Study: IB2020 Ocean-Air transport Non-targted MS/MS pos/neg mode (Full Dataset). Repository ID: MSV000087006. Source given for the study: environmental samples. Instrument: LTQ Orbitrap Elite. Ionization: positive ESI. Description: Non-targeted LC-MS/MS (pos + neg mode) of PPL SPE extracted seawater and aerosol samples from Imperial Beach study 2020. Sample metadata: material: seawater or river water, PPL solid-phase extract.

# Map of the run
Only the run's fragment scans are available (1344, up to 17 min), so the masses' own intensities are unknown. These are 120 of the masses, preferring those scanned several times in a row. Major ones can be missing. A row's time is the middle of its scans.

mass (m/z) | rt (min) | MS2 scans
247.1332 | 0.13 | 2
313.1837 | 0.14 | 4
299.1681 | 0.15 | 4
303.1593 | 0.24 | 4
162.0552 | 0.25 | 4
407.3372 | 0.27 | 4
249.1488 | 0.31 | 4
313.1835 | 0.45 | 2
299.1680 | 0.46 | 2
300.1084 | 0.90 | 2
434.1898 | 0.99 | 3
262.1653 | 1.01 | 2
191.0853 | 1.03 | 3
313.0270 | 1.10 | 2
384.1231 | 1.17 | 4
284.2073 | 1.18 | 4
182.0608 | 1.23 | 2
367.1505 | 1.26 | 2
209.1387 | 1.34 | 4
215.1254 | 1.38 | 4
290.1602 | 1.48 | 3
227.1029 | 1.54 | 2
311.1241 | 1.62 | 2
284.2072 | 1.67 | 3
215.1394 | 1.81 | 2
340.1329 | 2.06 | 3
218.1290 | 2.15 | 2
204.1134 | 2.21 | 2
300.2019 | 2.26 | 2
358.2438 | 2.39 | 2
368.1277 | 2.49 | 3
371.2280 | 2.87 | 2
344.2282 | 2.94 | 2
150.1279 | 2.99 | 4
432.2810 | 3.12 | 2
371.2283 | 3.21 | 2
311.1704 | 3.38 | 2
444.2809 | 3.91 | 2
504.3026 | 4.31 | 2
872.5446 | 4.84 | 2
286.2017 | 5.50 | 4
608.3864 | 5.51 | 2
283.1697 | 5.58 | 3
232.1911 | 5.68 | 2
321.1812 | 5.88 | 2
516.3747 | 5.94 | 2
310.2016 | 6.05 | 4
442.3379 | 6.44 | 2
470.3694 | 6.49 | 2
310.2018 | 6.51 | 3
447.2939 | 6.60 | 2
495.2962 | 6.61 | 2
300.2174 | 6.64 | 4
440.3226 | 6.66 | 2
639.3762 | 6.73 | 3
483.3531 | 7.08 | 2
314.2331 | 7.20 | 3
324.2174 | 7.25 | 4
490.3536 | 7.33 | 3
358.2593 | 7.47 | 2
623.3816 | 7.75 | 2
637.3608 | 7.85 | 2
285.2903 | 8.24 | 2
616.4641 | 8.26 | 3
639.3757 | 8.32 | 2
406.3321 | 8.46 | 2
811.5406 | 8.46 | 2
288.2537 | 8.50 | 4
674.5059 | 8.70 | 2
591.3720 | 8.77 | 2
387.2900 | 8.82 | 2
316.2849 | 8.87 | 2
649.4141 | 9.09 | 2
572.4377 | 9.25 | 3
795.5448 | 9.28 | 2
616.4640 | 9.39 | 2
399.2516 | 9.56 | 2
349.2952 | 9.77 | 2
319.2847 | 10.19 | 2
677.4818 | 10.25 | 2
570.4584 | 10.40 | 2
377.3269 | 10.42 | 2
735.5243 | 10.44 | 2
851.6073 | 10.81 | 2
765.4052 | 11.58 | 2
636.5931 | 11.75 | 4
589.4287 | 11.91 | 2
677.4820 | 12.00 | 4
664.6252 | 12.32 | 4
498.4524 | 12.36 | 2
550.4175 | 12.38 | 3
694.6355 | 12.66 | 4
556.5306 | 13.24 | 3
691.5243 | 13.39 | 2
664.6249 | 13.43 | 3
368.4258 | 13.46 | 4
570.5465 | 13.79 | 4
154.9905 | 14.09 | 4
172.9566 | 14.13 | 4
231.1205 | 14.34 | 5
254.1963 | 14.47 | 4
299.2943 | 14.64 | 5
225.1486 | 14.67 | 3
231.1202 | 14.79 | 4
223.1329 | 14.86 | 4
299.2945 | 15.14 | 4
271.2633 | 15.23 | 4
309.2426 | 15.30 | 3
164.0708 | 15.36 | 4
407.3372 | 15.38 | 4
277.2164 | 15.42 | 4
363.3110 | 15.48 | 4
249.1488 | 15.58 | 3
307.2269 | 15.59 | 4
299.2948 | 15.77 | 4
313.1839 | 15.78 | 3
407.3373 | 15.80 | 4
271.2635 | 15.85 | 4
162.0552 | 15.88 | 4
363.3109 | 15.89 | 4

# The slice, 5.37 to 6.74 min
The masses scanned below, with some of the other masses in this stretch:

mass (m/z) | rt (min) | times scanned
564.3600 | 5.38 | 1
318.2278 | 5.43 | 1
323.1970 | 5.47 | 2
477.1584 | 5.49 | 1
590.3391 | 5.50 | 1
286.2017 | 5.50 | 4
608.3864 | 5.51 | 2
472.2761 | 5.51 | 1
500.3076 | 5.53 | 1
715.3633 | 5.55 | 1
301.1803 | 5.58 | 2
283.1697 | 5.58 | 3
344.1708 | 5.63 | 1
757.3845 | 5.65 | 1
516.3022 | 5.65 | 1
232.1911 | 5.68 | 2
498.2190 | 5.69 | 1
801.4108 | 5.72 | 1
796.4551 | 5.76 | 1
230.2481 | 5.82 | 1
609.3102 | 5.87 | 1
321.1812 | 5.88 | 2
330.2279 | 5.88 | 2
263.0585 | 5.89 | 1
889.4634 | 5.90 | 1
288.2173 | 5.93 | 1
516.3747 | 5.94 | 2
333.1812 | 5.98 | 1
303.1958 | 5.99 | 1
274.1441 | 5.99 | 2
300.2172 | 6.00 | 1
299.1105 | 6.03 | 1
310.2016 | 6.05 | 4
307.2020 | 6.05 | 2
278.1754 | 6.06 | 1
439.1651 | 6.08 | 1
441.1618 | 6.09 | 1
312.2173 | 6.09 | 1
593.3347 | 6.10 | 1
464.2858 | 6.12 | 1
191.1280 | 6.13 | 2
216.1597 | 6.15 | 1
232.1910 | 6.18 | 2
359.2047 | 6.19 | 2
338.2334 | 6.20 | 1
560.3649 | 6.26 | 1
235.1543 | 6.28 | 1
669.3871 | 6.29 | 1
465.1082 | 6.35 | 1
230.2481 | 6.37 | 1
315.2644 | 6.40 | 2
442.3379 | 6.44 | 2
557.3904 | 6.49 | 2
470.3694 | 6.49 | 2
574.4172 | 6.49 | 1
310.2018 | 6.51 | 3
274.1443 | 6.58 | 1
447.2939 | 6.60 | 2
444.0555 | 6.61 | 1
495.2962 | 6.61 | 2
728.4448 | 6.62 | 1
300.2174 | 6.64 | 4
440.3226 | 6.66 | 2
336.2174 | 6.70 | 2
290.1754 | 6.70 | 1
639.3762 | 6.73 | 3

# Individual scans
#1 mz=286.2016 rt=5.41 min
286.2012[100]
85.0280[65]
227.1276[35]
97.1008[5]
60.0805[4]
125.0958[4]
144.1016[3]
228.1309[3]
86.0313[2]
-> Ion formula C15H28NO4+; adduct and structure open. Class: Fatty Acyls.
Peak assignments:
286.2012: precursor
227.1276: C12H19O4+
144.1016: C7H14NO2+
125.0958: C8H13O+
97.1008: C7H13+
85.0280: C4H5O2+
60.0805: C3H10N+

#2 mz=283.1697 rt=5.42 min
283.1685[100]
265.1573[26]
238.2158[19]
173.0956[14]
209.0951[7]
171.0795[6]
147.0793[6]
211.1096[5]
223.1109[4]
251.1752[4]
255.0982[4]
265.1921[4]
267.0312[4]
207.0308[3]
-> Ion C19H23O2+, likely [M+H]+ of C19H22O2; structure open.
Peak assignments:
283.1685: precursor
265.1573: C19H21O+
223.1109: C16H15O+
209.0951: C15H13O+
173.0956: C12H13O+
171.0795: C12H11O+
147.0793: C10H11O+
Possible structures for C19H22O2 [M+H]+ (probability):
CC12CCC(=O)C=C1C=CC1=C2CCC2(C)C(=O)CCC12, p=0.10
3-Hydroxy-1-methylestra-1,3,5(10),6-tetraen-17-one, Cc1cc(O)cc2c1C1CCC3(C)C(=O)CCC3C1C=C2, p=0.07
CC12CCC3c4ccc(C=O)cc4CCC3C1CCC2=O, p=0.04
not listed, p=0.79

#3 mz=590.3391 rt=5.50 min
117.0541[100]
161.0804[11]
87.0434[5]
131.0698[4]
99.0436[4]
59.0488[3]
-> Ion C25H52NO14+, likely [M+NH4]+ of C25H48O14; structure open. Class: Carboxylic acids and derivatives.
Peak assignments:
161.0804: C7H13O4+
131.0698: C6H11O3+
117.0541: C5H9O3+
99.0436: C5H7O2+
87.0434: C4H7O2+
Possible structures for C25H48O14 [M+NH4]+ (probability):
COC(=O)CCOCCOCCOCCOCCOCCOCCOCCOCCOCCOCCC(=O)O, p=0.26
CC(=O)OCCOCCOCCOCCOCCOCCOCCOCCOCCOCCOCCC(=O)O, p=0.05
COC(=O)CCOCCOCCOCCOCCOCCOCCOCCOCCOCCOCC(=O)OC, p=0.03
not listed, p=0.66

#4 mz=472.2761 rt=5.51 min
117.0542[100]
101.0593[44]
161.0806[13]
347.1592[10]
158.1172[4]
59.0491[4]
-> Ion C20H42NO11+, likely [M+NH4]+ of C20H38O11; structure open.
Peak assignments:
161.0806: C7H13O4+
158.1172: C8H16NO2+
117.0542: C5H9O3+
101.0593: C5H9O2+
Possible structures for C20H38O11 [M+NH4]+ (probability):
CCOC(=O)CCOCCOCCOCCOCCOCCOCCOCC(=O)OC, p=0.09
COC(=O)COCCOCCOCCOCCOCCOCCOCCOCC(C)=O (in silico), p=0.05
COC(=O)CCCOCCOCCOCCOCCOCCOCCOCC(=O)OC (in silico), p=0.03
not listed, p=0.83

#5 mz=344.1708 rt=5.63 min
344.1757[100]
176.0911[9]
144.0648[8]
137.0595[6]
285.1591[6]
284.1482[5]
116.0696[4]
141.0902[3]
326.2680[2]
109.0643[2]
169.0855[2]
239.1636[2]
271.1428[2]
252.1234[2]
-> Losses from the precursor: C2H4O2 to 284.1482, C8H13NO5 to 141.0902. Fragments with one fitting formula: 169.0855 C9H13O3+, 144.0648 C6H10NO3+, 141.0902 C8H13O2+, 137.0595 C8H9O2+, 109.0643 C7H9O+. Formula candidates: C16H26NO7+ 0.38.

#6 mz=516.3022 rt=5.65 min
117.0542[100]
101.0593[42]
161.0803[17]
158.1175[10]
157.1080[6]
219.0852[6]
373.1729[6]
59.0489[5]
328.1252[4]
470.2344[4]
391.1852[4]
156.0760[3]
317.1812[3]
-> Ion C22H46NO12+, likely [M+NH4]+ of C22H42O12; structure open. Class: Carboxylic acids and derivatives.
Peak assignments:
219.0852: C9H15O6+
161.0803: C7H13O4+
158.1175: C8H16NO2+
117.0542: C5H9O3+
101.0593: C5H9O2+
59.0489: C3H7O+
Possible structures for C22H42O12 [M+NH4]+ (probability):
CCOC(=O)CCOCCOCCOCCOCCOCCOCCOCCOCC(=O)OC, p=0.06
COC(=O)COCCOCCOCCOCCOCCOCCOCCOCCOCC(C)=O (in silico), p=0.05
COC(=O)CCCOCCOCCOCCOCCOCCOCCOCCOCC(=O)OC (in silico), p=0.03
not listed, p=0.86

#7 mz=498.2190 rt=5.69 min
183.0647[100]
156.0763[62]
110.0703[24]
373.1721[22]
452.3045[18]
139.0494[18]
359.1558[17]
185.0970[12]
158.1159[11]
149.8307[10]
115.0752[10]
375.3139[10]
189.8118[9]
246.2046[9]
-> Fragments with one fitting formula: 156.0763 C6H10N3O2+, 139.0494 C6H7N2O2+, 115.0752 C6H11O2+.

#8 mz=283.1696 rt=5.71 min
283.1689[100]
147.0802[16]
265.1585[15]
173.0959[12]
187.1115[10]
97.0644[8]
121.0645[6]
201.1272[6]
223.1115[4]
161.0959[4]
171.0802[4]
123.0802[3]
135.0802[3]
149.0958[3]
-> Ion formula C19H23O2+; adduct and structure open. Class: Steroids and steroid derivatives.
Peak assignments:
283.1689: precursor
265.1585: C19H21O+
223.1115: C16H15O+
201.1272: C14H17O+
187.1115: C13H15O+
173.0959: C12H13O+
171.0802: C12H11O+
161.0959: C11H13O+
149.0958: C10H13O+
147.0802: C10H11O+
135.0802: C9H11O+
123.0802: C8H11O+
121.0645: C8H9O+
97.0644: C6H9O+

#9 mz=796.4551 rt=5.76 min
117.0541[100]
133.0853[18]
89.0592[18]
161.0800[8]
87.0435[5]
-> Ion C34H70NO19+, likely [M+NH4]+ of C34H66O19; structure open. Class: Carboxylic acids and derivatives.
Peak assignments:
161.0800: C7H13O4+
133.0853: C6H13O3+
117.0541: C5H9O3+
89.0592: C4H9O2+
87.0435: C4H7O2+
Possible structures for C34H66O19 [M+NH4]+ (probability):
COC(=O)COCCOCCOCCOCCOCCOCCOCCOCCOCCOCCOCCOCCOCCOCCOCC(=O)OC, p=0.49
O=C(O)CCOCCOCCOCCOCCOCCOCCOCCOCCOCCOCCOCCOCCOCCOCCOCCC(=O)O, p=0.13
not listed, p=0.38

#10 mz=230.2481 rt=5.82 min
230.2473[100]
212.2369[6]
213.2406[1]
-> Ion C14H32NO+, likely [M+H]+ of C14H31NO; structure open.
Peak assignments:
230.2473: precursor
212.2369: C14H30N+

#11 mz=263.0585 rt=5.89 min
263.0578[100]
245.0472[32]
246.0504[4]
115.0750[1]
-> C13H11ClN2O2, seen as [M+H]+; assigned to Clonixin, Cc1c(Cl)cccc1Nc1ncccc1C(=O)O.
Peak assignments:
263.0578: precursor
245.0472: C13H10ClN2O+
Possible structures for C13H11ClN2O2 [M+H]+ (probability):
Clonixin, Cc1c(Cl)cccc1Nc1ncccc1C(=O)O, p=0.94
not listed, p=0.06

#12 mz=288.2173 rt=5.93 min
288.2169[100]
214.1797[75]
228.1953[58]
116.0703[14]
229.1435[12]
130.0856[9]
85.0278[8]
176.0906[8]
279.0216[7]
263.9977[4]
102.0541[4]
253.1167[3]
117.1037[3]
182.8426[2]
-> Ion formula C15H30NO4+; adduct and structure open. Class: Carboxylic acids and derivatives.
Peak assignments:
288.2169: precursor
229.1435: C12H21O4+
228.1953: C13H26NO2+
214.1797: C12H24NO2+
176.0906: C7H14NO4+
130.0856: C6H12NO2+
116.0703: C5H10NO2+
102.0541: C4H8NO2+
85.0278: C4H5O2+

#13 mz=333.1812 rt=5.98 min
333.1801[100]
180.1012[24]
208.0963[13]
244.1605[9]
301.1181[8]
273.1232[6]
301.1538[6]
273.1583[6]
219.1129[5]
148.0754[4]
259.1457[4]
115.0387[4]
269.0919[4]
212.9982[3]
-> Ion formula C18H25N2O4+; adduct and structure open.
Peak assignments:
333.1801: precursor
301.1538: C17H21N2O3+
273.1583: C16H21N2O2+
273.1232: C15H17N2O3+
219.1129: C12H15N2O2+
208.0963: C11H14NO3+
180.1012: C10H14NO2+
148.0754: C9H10NO+
115.0387: C5H7O3+

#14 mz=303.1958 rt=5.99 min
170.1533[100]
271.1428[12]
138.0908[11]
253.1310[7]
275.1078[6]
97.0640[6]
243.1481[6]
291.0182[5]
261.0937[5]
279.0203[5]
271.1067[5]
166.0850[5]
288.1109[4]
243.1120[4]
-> Fragments with one fitting formula: 170.1533 C10H20NO+, 138.0908 C8H12NO+, 97.0640 C6H9O+.

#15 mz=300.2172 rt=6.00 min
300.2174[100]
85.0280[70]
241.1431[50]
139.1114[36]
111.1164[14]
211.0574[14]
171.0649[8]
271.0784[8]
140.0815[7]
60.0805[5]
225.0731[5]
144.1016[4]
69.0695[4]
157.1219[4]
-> Fragments are those of a acylcarnitine. Mass fits CAR 9:1, C16H29NO4, as [M+H]+.
Peak assignments:
300.2174: precursor
241.1431: C13H21O4+
171.0649: C8H11O4+
157.1219: C9H17O2+
144.1016: C7H14NO2+
139.1114: C9H15O+
111.1164: C8H15+
85.0280: C4H5O2+
69.0695: C5H9+
60.0805: C3H10N+

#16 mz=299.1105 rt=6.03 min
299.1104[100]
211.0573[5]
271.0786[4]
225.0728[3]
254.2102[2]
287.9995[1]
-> C12H20O7, seen as [M+Na]+; assigned to Triethyl citrate, CCOC(=O)CC(O)(CC(=O)OCC)C(=O)OCC. Class: Carboxylic acids and derivatives.
Peak assignments:
299.1104: precursor
271.0786: C10H16NaO7+
225.0728: C9H14NaO5+
211.0573: C8H12NaO5+
Possible structures for C12H20O7 [M+Na]+ (probability):
Triethyl citrate, CCOC(=O)CC(O)(CC(=O)OCC)C(=O)OCC, p=0.92
not listed, p=0.08

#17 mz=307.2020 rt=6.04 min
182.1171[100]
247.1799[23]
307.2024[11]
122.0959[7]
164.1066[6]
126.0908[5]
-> Ion C17H27N2O3+, likely [M+H]+ of C17H26N2O3; structure open.
Peak assignments:
307.2024: precursor
247.1799: C15H23N2O+
182.1171: C10H16NO2+
164.1066: C10H14NO+
126.0908: C7H12NO+
122.0959: C8H12N+

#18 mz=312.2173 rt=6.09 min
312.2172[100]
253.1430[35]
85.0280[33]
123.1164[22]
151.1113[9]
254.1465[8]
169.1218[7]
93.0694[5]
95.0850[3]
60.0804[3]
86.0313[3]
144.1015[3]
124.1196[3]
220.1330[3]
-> Level 3: CAR 10:2 | C17H29NO4 | [M+H]+.
Peak assignments:
312.2172: precursor
253.1430: C14H21O4+
169.1218: C10H17O2+
151.1113: C10H15O+
144.1015: C7H14NO2+
123.1164: C9H15+
95.0850: C7H11+
93.0694: C7H9+
85.0280: C4H5O2+
60.0804: C3H10N+

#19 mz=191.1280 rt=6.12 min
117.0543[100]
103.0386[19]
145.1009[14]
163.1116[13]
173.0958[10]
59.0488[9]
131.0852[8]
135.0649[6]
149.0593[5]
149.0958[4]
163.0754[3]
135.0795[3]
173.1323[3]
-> Ion C9H19O4+, likely [M+H]+ of C9H18O4; structure open.
Peak assignments:
135.0649: C5H11O4+
117.0543: C5H9O3+
103.0386: C4H7O3+
59.0488: C3H7O+

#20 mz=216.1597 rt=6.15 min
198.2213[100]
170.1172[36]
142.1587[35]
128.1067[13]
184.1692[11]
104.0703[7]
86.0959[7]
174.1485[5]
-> Ion formula C11H22NO3+; adduct and structure open.

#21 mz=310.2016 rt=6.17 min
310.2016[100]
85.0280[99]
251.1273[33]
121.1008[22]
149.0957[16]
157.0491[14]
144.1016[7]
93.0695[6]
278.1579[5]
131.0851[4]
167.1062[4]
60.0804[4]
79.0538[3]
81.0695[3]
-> [M+H]+ of CAR 10:3, C17H27NO4 (rule-based lipid annotation).
Peak assignments:
310.2016: precursor
251.1273: C14H19O4+
167.1062: C10H15O2+
157.0491: C7H9O4+
149.0957: C10H13O+
144.1016: C7H14NO2+
131.0851: C10H11+
121.1008: C9H13+
93.0695: C7H9+
85.0280: C4H5O2+

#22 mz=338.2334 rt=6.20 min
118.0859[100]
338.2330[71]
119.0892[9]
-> Ion C19H32NO4+, likely [M+H]+ of C19H31NO4; structure open. Class: Prenol lipids.
Peak assignments:
338.2330: precursor
118.0859: C5H12NO2+
Possible structures for C19H31NO4 [M+H]+ (probability):
C=C1CCCC2(C)CC3OC(=O)C(CNC(C)(CO)CO)C3CC12, p=0.14
C=C1CCCC2(C)CC3OC(=O)C(CN(CCO)CCO)C3CC12 (in silico), p=0.13
not listed, p=0.73

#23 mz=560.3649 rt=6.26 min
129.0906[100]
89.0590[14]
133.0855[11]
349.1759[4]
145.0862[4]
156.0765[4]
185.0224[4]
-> Ion C25H54NO12+, likely [M+NH4]+ of C25H50O12; structure open.
Peak assignments:
145.0862: C7H13O3+
133.0855: C6H13O3+
129.0906: C7H13O2+
89.0590: C4H9O2+
Possible structures for C25H50O12 [M+NH4]+ (probability):
CCC(C)C(=O)OCCOCCOCCOCCOCCOCCOCCOCCOCCOCCO, p=0.19
CCCCC(=O)OCCOCCOCCOCCOCCOCCOCCOCCOCCOCCO (in silico), p=0.07
CC(C)CC(=O)OCCOCCOCCOCCOCCOCCOCCOCCOCCOCCO (in silico), p=0.05
not listed, p=0.69

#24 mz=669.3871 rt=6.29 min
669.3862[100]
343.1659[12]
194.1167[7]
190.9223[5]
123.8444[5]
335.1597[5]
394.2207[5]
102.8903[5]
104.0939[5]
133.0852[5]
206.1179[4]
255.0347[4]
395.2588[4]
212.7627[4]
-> Ion formula probably C36H53N4O8+. This scan alone may not settle the call.

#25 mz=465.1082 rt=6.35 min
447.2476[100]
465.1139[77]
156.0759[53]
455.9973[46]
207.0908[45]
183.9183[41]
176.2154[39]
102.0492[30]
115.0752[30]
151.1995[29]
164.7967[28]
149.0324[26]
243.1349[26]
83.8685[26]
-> Fragments with one fitting formula: 156.0759 C6H10N3O2+, 115.0752 C6H11O2+.

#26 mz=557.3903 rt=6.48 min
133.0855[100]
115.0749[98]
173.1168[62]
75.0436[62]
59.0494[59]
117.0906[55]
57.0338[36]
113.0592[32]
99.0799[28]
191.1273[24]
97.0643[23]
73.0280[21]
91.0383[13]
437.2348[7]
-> Ion C27H57O11+, likely [M+H]+ of C27H56O11; structure open.
Peak assignments:
191.1273: C9H19O4+
173.1168: C9H17O3+
133.0855: C6H13O3+
117.0906: C6H13O2+
115.0749: C6H11O2+
113.0592: C6H9O2+
99.0799: C6H11O+
97.0643: C6H9O+
91.0383: C3H7O3+
75.0436: C3H7O2+
73.0280: C3H5O2+
59.0494: C3H7O+
57.0338: C3H5O+

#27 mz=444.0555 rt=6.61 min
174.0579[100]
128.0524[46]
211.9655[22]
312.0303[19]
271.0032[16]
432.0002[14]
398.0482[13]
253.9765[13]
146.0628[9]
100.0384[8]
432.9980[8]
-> [M+H]+ of C18H19Cl2N3O4S, probably Cc1onc(-c2c(Cl)cccc2Cl)c1C(=O)NCC1NC(C(=O)O)C(C)(C)S1. Class: Carboxylic acids and derivatives.
Peak assignments:
398.0482: C17H18Cl2N3O2S+
312.0303: C15H14Cl2O3+•
271.0032: C11H9Cl2N2O2+
211.9655: C9H4Cl2NO+
174.0579: C7H12NO2S+
146.0628: C6H12NOS+
128.0524: C6H10NS+
100.0384: C4H6NO2+
Possible structures for C18H19Cl2N3O4S [M+H]+ (probability):
Cc1onc(-c2c(Cl)cccc2Cl)c1C(=O)NCC1NC(C(=O)O)C(C)(C)S1, p=0.74
not listed, p=0.26

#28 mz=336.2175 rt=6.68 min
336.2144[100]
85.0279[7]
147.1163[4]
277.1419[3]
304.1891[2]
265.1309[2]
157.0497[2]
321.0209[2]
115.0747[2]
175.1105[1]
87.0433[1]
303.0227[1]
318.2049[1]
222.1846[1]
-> Ion formula C19H30NO4+; adduct and structure open.
Peak assignments:
336.2144: precursor
318.2049: C19H28NO3+
304.1891: C18H26NO3+
277.1419: C16H21O4+
265.1309: C14H19NO4+•
222.1846: C14H24NO+
175.1105: C12H15O+
157.0497: C7H9O4+
147.1163: C11H15+
115.0747: C6H11O2+
87.0433: C4H7O2+
85.0279: C4H5O2+

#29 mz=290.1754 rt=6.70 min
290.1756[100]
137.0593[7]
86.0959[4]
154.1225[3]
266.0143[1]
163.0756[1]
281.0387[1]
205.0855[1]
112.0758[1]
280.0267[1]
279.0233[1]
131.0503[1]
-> Ion formula probably C17H24NO3+.
Peak assignments:
290.1756: precursor
205.0855: C12H13O3+
163.0756: C10H11O2+
154.1225: C9H16NO+
137.0593: C8H9O2+
112.0758: C6H10NO+
86.0959: C5H12N+

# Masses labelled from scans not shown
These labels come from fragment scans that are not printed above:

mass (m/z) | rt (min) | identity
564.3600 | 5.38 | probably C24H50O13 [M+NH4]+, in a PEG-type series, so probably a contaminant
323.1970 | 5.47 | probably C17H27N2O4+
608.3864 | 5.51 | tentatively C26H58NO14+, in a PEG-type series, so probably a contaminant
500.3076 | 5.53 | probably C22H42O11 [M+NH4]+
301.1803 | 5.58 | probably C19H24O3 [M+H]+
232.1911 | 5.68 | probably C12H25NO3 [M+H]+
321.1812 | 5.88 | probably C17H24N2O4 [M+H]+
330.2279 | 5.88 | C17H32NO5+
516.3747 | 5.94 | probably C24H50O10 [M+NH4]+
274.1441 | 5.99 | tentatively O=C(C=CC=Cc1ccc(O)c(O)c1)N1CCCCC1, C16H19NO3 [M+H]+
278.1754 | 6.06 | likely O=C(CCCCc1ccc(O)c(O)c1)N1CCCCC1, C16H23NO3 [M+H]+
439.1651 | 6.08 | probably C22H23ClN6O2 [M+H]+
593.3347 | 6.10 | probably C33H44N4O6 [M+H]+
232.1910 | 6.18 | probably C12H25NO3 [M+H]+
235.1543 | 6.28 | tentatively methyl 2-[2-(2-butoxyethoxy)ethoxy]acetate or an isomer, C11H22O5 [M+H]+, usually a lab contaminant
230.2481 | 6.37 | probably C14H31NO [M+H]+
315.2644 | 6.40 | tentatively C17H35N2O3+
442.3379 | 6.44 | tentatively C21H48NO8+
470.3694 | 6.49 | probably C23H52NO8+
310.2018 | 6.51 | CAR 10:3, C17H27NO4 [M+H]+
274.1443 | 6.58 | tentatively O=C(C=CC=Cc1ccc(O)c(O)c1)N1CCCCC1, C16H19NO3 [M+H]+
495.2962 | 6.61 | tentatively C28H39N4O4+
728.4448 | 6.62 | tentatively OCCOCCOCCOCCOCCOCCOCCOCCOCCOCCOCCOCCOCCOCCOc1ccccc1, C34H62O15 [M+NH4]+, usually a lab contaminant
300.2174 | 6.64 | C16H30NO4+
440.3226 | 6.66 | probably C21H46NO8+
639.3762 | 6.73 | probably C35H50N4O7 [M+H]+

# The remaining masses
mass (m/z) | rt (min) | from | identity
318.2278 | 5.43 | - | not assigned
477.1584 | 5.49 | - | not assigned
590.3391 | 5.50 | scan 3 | probably C25H48O14 [M+NH4]+
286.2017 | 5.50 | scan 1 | C15H28NO4+
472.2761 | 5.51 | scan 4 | probably C20H38O11 [M+NH4]+
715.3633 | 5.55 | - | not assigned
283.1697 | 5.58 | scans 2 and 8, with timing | probably [M+H-H2O]+ of the molecule that gives 301.1803 (C19H24O3)
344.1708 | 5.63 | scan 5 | not assigned
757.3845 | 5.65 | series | probably an ethoxylated polymer, in a series with steps of C2H4O
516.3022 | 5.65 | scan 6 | probably C22H42O12 [M+NH4]+
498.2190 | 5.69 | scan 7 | not assigned
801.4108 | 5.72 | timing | probably [M+Na]+ of the molecule that gives 796.4551 (C34H66O19)
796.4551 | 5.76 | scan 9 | probably C34H66O19 [M+NH4]+
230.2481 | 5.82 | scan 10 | probably C14H31NO [M+H]+
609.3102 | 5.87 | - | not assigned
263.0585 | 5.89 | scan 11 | Clonixin, C13H11ClN2O2 [M+H]+
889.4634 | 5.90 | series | probably an ethoxylated polymer, in a series with steps of C2H4O
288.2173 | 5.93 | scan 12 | C15H30NO4+
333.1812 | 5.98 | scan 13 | C18H25N2O4+
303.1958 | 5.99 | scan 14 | not assigned
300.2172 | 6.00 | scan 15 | CAR 9:1, C16H29NO4 [M+H]+
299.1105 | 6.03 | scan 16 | Triethyl citrate, C12H20O7 [M+Na]+, usually a lab contaminant
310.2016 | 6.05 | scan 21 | CAR 10:3, C17H27NO4 [M+H]+
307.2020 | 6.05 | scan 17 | probably C17H26N2O3 [M+H]+
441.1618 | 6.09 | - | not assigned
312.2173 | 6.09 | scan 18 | CAR 10:2, C17H29NO4 [M+H]+
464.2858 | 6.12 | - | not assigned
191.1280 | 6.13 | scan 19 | probably C9H18O4 [M+H]+
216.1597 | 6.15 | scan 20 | probably C11H22NO3+
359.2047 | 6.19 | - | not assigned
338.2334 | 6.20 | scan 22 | probably C19H31NO4 [M+H]+
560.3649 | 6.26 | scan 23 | probably C25H50O12 [M+NH4]+
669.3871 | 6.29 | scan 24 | tentatively C36H53N4O8+
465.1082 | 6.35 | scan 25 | not assigned
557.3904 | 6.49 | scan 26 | probably C27H56O11 [M+H]+
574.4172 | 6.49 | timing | probably [M+NH4]+ of the molecule that gives 557.3904 (C27H56O11)
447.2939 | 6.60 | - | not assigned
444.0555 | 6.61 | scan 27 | likely Cc1onc(-c2c(Cl)cccc2Cl)c1C(=O)NCC1NC(C(=O)O)C(C)(C)S1, C18H19Cl2N3O4S [M+H]+
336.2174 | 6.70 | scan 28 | C19H30NO4+
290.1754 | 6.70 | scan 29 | tentatively C17H24NO3+

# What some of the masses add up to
- At 5.58 min, 2 masses probably come from one molecule, C19H24O3: 301.1803 [M+H]+ and 283.1697 [M+H-H2O]+.
- At 5.76 min, 2 masses probably come from one molecule, C34H66O19: 796.4551 [M+NH4]+ and 801.4108 [M+Na]+.
- At 6.49 min, 2 masses probably come from one molecule, C27H56O11: 557.3904 [M+H]+ and 574.4172 [M+NH4]+.